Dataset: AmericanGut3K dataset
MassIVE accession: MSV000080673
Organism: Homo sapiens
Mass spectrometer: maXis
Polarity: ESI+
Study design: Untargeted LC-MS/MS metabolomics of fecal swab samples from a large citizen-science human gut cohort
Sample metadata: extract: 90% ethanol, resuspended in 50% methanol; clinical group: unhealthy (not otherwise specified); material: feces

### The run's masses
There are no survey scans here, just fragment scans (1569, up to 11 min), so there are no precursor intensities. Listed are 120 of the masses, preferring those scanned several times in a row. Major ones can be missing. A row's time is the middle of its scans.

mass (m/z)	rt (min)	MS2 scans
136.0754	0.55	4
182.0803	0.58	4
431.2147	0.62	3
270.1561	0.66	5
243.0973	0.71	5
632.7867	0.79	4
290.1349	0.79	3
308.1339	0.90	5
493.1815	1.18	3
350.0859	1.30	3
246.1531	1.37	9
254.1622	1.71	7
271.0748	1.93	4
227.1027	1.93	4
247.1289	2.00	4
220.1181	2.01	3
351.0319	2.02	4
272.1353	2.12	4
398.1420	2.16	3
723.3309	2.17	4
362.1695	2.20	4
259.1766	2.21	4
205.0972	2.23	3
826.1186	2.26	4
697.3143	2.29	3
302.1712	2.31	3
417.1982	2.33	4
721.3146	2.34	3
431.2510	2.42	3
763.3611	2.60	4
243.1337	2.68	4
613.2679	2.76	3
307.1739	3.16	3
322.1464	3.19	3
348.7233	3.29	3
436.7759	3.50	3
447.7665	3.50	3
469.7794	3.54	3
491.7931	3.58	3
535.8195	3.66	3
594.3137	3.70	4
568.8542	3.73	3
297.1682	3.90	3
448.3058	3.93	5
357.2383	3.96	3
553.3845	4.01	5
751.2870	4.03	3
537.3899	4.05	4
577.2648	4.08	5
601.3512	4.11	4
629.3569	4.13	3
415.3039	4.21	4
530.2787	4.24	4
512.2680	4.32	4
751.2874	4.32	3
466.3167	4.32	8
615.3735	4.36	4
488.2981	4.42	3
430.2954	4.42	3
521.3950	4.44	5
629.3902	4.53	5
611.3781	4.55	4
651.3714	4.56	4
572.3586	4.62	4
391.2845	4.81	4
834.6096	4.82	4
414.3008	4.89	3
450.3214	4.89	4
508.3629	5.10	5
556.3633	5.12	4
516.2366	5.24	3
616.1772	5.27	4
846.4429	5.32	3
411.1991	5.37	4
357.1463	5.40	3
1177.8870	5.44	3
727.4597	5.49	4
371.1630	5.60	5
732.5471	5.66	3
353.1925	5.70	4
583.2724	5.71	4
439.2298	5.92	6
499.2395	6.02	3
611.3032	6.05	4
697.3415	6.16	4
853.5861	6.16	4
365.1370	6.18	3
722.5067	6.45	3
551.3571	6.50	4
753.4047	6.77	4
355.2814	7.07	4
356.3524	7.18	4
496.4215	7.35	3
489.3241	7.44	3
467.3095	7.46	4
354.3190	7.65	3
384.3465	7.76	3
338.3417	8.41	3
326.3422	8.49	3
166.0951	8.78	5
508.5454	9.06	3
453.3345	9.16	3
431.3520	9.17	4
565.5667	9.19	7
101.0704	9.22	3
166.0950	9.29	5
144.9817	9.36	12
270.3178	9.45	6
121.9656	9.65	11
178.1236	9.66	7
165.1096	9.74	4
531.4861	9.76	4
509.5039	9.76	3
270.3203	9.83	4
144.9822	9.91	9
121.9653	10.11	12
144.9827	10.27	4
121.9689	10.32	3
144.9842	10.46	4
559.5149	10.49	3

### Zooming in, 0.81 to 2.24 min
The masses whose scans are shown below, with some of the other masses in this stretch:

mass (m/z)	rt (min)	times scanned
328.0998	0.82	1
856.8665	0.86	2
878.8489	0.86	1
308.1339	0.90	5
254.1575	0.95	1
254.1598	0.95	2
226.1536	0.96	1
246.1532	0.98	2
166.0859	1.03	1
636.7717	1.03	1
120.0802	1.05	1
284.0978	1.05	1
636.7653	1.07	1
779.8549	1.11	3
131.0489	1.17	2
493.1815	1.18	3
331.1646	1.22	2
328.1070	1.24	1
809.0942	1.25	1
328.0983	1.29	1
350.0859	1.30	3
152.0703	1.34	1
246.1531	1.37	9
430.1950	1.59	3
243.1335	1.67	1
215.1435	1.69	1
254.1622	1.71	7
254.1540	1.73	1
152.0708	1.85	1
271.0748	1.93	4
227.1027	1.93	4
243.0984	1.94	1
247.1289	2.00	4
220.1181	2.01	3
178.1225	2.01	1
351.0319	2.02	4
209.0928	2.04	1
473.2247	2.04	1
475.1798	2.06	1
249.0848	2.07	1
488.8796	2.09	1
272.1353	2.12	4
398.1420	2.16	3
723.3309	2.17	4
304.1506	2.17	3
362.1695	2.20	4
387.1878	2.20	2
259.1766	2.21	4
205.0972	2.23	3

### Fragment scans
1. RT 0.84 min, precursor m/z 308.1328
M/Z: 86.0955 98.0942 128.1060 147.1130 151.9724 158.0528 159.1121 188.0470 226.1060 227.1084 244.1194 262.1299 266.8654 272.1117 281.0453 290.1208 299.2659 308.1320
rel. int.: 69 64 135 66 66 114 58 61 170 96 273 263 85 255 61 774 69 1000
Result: Best ion formula, uncertain: C12H22NO8+. A better scan would help confirm this.

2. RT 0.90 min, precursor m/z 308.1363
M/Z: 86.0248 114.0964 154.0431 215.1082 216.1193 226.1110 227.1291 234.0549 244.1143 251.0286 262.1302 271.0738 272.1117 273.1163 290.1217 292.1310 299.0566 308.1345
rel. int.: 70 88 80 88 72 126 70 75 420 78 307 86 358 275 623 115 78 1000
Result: Precursor loses CH2O2 to 262.1302.

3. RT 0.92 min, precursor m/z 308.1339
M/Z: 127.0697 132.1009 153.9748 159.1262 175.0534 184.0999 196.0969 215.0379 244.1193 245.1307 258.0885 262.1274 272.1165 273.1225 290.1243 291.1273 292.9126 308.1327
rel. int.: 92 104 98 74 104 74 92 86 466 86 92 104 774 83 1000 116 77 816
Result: Ion C12H22NO8+, likely [M+H]+ of C12H21NO8; structure open.

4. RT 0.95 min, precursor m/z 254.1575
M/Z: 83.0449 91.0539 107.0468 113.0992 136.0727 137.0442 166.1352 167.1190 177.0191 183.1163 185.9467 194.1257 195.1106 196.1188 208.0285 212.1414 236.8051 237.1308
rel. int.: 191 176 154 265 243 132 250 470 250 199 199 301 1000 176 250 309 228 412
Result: Precursor loses NH3 to 237.1308. Low-mass fragments fit 91.0539 C7H7+.

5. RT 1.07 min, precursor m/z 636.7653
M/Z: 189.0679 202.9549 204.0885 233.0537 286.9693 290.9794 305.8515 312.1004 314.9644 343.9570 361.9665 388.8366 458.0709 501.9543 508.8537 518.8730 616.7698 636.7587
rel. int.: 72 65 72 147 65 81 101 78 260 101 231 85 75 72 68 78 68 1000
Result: Likely inorganic or metal-containing ion.

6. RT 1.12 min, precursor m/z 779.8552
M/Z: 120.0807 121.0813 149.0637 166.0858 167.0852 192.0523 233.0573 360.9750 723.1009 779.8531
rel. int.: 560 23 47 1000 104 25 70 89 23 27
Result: Low-mass fragments fit 166.0858 C9H12NO2+, 120.0807 C8H10N+.

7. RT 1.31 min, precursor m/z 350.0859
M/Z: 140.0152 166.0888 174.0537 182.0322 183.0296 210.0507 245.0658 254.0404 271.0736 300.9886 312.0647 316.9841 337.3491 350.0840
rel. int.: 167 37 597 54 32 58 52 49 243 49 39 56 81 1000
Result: Tentatively Acetaminophen glucuronide, CC(=O)Nc1ccc(OC2OC(C(=O)O)C(O)C(O)C2O)cc1 or a related isomer (C14H17NO8, [M+Na]+). Class: Organooxygen compounds. A better scan would help confirm this.
Fragment ions:
  350.0840 = C14H17NNaO8+ (precursor)
  245.0658 = C10H13O7+
  174.0537 = C10H8NO2+

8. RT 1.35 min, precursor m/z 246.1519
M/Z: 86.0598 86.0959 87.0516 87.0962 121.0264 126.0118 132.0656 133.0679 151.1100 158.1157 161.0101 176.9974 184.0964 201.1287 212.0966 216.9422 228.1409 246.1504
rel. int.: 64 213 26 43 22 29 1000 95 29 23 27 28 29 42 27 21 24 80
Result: Low-mass fragments fit 86.0959 C5H12N+, 86.0598 C4H8NO+.

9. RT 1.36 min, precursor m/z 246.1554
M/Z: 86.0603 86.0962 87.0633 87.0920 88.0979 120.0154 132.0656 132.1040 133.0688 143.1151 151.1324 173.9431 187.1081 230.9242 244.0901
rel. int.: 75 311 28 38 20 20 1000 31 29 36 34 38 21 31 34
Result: Unassigned.

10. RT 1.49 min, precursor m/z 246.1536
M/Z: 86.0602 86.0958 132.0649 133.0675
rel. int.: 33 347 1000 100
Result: Low-mass fragments fit 86.0958 C5H12N+.

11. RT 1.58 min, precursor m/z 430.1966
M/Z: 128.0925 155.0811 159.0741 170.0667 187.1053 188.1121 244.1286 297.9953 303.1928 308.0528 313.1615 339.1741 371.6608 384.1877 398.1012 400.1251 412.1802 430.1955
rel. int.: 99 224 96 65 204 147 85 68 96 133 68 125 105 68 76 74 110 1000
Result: Low-mass fragments fit 155.0811 C7H11N2O2+.

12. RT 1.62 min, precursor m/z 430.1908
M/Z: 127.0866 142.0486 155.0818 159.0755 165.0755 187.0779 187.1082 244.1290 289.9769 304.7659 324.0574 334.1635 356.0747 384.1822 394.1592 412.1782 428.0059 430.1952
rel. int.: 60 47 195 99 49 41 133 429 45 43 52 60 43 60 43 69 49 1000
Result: Precursor loses H2O to 412.1782. Low-mass fragments fit 165.0755 C6H13O5+, 127.0866 C6H11N2O+.

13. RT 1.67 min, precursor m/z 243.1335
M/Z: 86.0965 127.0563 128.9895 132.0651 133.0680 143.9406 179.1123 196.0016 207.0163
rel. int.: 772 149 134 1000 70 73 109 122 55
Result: Best ion formula, uncertain: C11H19N2O4+. A better scan would help confirm this.
Fragment ions:
  132.0651 = C5H10NO3+
  86.0965 = C5H12N+
Candidates for C11H18N2O4 [M+H]+, with the chance of each:
  Pyroglutamylleucine, CC(C)CC(NC(=O)C1CCC(=O)N1)C(=O)O, p=0.22
  none of these, p=0.78

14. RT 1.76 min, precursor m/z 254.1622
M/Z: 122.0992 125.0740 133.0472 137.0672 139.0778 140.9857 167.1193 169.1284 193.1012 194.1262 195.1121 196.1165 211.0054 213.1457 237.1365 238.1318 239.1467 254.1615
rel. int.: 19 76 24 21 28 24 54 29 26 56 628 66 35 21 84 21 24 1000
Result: Tentatively Verpacamide A, NC(N)=NCCCC1NC(=O)C2CCCN2C1=O or a related isomer (C11H19N5O2, [M+H]+). A better scan would help confirm this.
Fragment ions:
  254.1615 = C11H20N5O2+ (precursor)
  195.1121 = C10H15N2O2+ (CH5N3 lost)

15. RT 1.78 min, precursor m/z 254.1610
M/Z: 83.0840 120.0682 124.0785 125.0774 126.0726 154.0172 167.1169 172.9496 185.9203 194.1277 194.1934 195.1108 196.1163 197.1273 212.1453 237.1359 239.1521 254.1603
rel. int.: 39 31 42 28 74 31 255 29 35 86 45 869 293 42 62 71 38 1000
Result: Tentatively Verpacamide A, NC(N)=NCCCC1NC(=O)C2CCCN2C1=O or a related isomer (C11H19N5O2, [M+H]+). A better scan would help confirm this.
Fragment ions:
  254.1603 = C11H20N5O2+ (precursor)
  197.1273 = C10H17N2O2+ (CH3N3 lost)
  195.1108 = C8H13N5O+•
  194.1277 = C10H16N3O+ (CH4N2O lost)
  167.1169 = C9H15N2O+ (C2H5N3O lost)

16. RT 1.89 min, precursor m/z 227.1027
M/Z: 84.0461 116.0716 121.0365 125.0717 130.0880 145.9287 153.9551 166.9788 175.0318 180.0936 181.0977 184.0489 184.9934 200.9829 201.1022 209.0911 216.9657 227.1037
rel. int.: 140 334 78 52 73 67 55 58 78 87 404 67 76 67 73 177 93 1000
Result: Precursor loses H2O to 209.0911, CH2O2 to 181.0977.

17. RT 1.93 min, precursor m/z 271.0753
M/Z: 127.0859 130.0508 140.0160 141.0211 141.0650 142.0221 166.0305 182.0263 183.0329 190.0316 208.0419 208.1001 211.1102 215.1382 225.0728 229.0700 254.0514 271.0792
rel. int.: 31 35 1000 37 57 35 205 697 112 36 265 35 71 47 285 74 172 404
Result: Ranked ion formulas (unconfirmed): C11H15N2O4S+ 0.76. If right, neutral C11H14N2O4S, [M+H]+. Under C11H15N2O4S+: peaks explained: 208.0419 C10H10NO2S+, 182.0263 C8H8NO2S+, 141.0650 C6H9N2O2+, 140.0160 C6H6NOS+.

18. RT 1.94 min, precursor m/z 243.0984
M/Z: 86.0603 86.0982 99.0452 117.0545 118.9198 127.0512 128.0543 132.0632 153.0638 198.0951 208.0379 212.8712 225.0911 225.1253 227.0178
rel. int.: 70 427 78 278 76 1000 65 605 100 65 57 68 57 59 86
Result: Low-mass fragments fit 117.0545 C5H9O3+, 86.0603 C4H8NO+.

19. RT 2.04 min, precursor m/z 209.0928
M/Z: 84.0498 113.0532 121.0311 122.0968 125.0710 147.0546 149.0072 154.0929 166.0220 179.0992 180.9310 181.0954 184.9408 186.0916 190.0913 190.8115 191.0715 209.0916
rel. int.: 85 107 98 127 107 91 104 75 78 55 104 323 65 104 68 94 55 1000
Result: Low-mass fragments fit 147.0546 C8H7N2O+, 125.0710 C6H9N2O+.

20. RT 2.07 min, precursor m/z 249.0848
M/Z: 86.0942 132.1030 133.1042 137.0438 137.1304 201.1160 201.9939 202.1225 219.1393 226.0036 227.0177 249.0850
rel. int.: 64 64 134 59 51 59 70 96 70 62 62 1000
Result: Composition C10H14N2NaO4+; not identified further. This ion alone may not settle the call.

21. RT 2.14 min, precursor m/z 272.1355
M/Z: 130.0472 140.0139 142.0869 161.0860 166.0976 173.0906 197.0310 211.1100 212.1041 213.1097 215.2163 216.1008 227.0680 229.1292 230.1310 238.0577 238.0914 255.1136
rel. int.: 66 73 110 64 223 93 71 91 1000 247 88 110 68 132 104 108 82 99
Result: Precursor loses HNCO to 229.1292. Low-mass fragments fit 166.0976 C8H12N3O+.

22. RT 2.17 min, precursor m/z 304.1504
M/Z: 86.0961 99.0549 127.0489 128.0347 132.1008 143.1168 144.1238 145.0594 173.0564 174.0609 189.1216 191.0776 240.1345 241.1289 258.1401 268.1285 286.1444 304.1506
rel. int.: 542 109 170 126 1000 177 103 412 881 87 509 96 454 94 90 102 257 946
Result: Composition C12H22N3O6+; not identified further. A better scan would help confirm this.
Fragment ions:
  304.1506 = C12H22N3O6+ (precursor)
  268.1285 = C12H18N3O4+ (2 H2O lost)
  240.1345 = C11H18N3O3+ (CH2O2 + H2O lost)
  143.1168 = C7H15N2O+
  132.1008 = C6H14NO2+
  128.0347 = C5H6NO3+
  99.0549 = C4H7N2O+
  86.0961 = C5H12N+
Candidates for C12H21N3O6 [M+H]+, with the chance of each:
  Gly-Asp-Ile, CCC(C)C(NC(=O)C(CC(=O)O)NC(=O)CN)C(=O)O, p=0.12
  Gly-Asp-Leu, CC(C)CC(NC(=O)C(CC(=O)O)NC(=O)CN)C(=O)O, p=0.10
  Asp-Gly-Ile, CCC(C)C(NC(=O)CNC(=O)C(N)CC(=O)O)C(=O)O, p=0.09
  Asp-Gly-Leu, CC(C)CC(NC(=O)CNC(=O)C(N)CC(=O)O)C(=O)O, p=0.07
  none of these, p=0.62

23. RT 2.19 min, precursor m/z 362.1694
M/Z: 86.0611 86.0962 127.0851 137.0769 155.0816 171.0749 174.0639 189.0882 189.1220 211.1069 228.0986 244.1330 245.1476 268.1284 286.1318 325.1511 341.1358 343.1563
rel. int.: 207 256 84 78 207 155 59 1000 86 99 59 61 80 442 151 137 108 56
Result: Low-mass fragments fit 155.0816 C7H11N2O2+, 86.0962 C5H12N+.

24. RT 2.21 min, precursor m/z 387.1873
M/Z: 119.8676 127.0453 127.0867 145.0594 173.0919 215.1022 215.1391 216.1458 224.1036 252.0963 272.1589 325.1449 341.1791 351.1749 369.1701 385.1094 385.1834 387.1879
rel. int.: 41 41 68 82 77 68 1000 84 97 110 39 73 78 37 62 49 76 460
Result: Ion C16H27N4O7+, likely [M+H]+ of C16H26N4O7; structure open.
Fragment ions:
  215.1391 = C10H19N2O3+
  215.1022 = C9H15N2O4+
  173.0919 = C7H13N2O3+
  127.0867 = C6H11N2O+
Candidates for C16H26N4O7 [M+H]+, with the chance of each:
  CCCC(NC(=O)C1CCCN1C(=O)C(CC(=O)O)NC(=O)CN)C(=O)O (in silico), p=0.05
  CC(C)C(NC(=O)C1CCCN1C(=O)CNC(=O)C(N)CC(=O)O)C(=O)O (in silico), p=0.05
  CC(C)C(NC(=O)C1CCCN1C(=O)C(CC(=O)O)NC(=O)CN)C(=O)O (in silico), p=0.04
  Asp-Val-Gly-Pro, CC(C)C(NC(=O)C(N)CC(=O)O)C(=O)NCC(=O)N1CCCC1C(=O)O, p=0.04
  none of these, p=0.82

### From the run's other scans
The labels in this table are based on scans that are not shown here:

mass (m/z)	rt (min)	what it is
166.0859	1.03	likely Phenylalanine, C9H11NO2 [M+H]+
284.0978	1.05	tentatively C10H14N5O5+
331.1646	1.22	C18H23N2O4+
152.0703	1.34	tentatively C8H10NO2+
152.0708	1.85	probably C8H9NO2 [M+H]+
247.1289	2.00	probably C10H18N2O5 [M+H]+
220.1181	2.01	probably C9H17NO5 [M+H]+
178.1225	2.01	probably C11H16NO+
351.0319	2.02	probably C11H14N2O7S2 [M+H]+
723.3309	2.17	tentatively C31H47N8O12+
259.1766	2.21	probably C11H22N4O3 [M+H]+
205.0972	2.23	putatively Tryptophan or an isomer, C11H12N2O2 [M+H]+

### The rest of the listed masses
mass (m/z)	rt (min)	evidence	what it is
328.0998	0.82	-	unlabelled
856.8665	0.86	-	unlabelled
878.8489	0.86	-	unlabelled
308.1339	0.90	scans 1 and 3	probably C12H21NO8 [M+H]+
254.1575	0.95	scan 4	unlabelled
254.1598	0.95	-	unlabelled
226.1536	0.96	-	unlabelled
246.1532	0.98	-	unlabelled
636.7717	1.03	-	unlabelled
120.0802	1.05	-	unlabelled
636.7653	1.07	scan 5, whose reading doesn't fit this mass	unlabelled
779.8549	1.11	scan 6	unlabelled
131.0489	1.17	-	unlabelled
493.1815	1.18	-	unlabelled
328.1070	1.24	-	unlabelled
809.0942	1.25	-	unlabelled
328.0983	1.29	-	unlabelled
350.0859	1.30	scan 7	tentatively Acetaminophen glucuronide or an isomer, C14H17NO8 [M+Na]+
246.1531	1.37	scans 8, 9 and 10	unlabelled
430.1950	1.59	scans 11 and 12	unlabelled
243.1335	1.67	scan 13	tentatively C11H19N2O4+
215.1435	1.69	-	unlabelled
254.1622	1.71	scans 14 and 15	tentatively Verpacamide A or an isomer, C11H19N5O2 [M+H]+
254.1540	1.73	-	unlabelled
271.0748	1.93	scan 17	unlabelled
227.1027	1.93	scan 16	unlabelled
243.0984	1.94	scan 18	unlabelled
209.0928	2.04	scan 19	unlabelled
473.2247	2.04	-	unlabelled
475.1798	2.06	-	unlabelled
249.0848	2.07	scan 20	probably C10H14N2NaO4+
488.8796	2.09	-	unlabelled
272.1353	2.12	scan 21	unlabelled
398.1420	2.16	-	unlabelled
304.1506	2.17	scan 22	probably C12H22N3O6+
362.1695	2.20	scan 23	unlabelled
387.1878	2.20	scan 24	probably C16H26N4O7 [M+H]+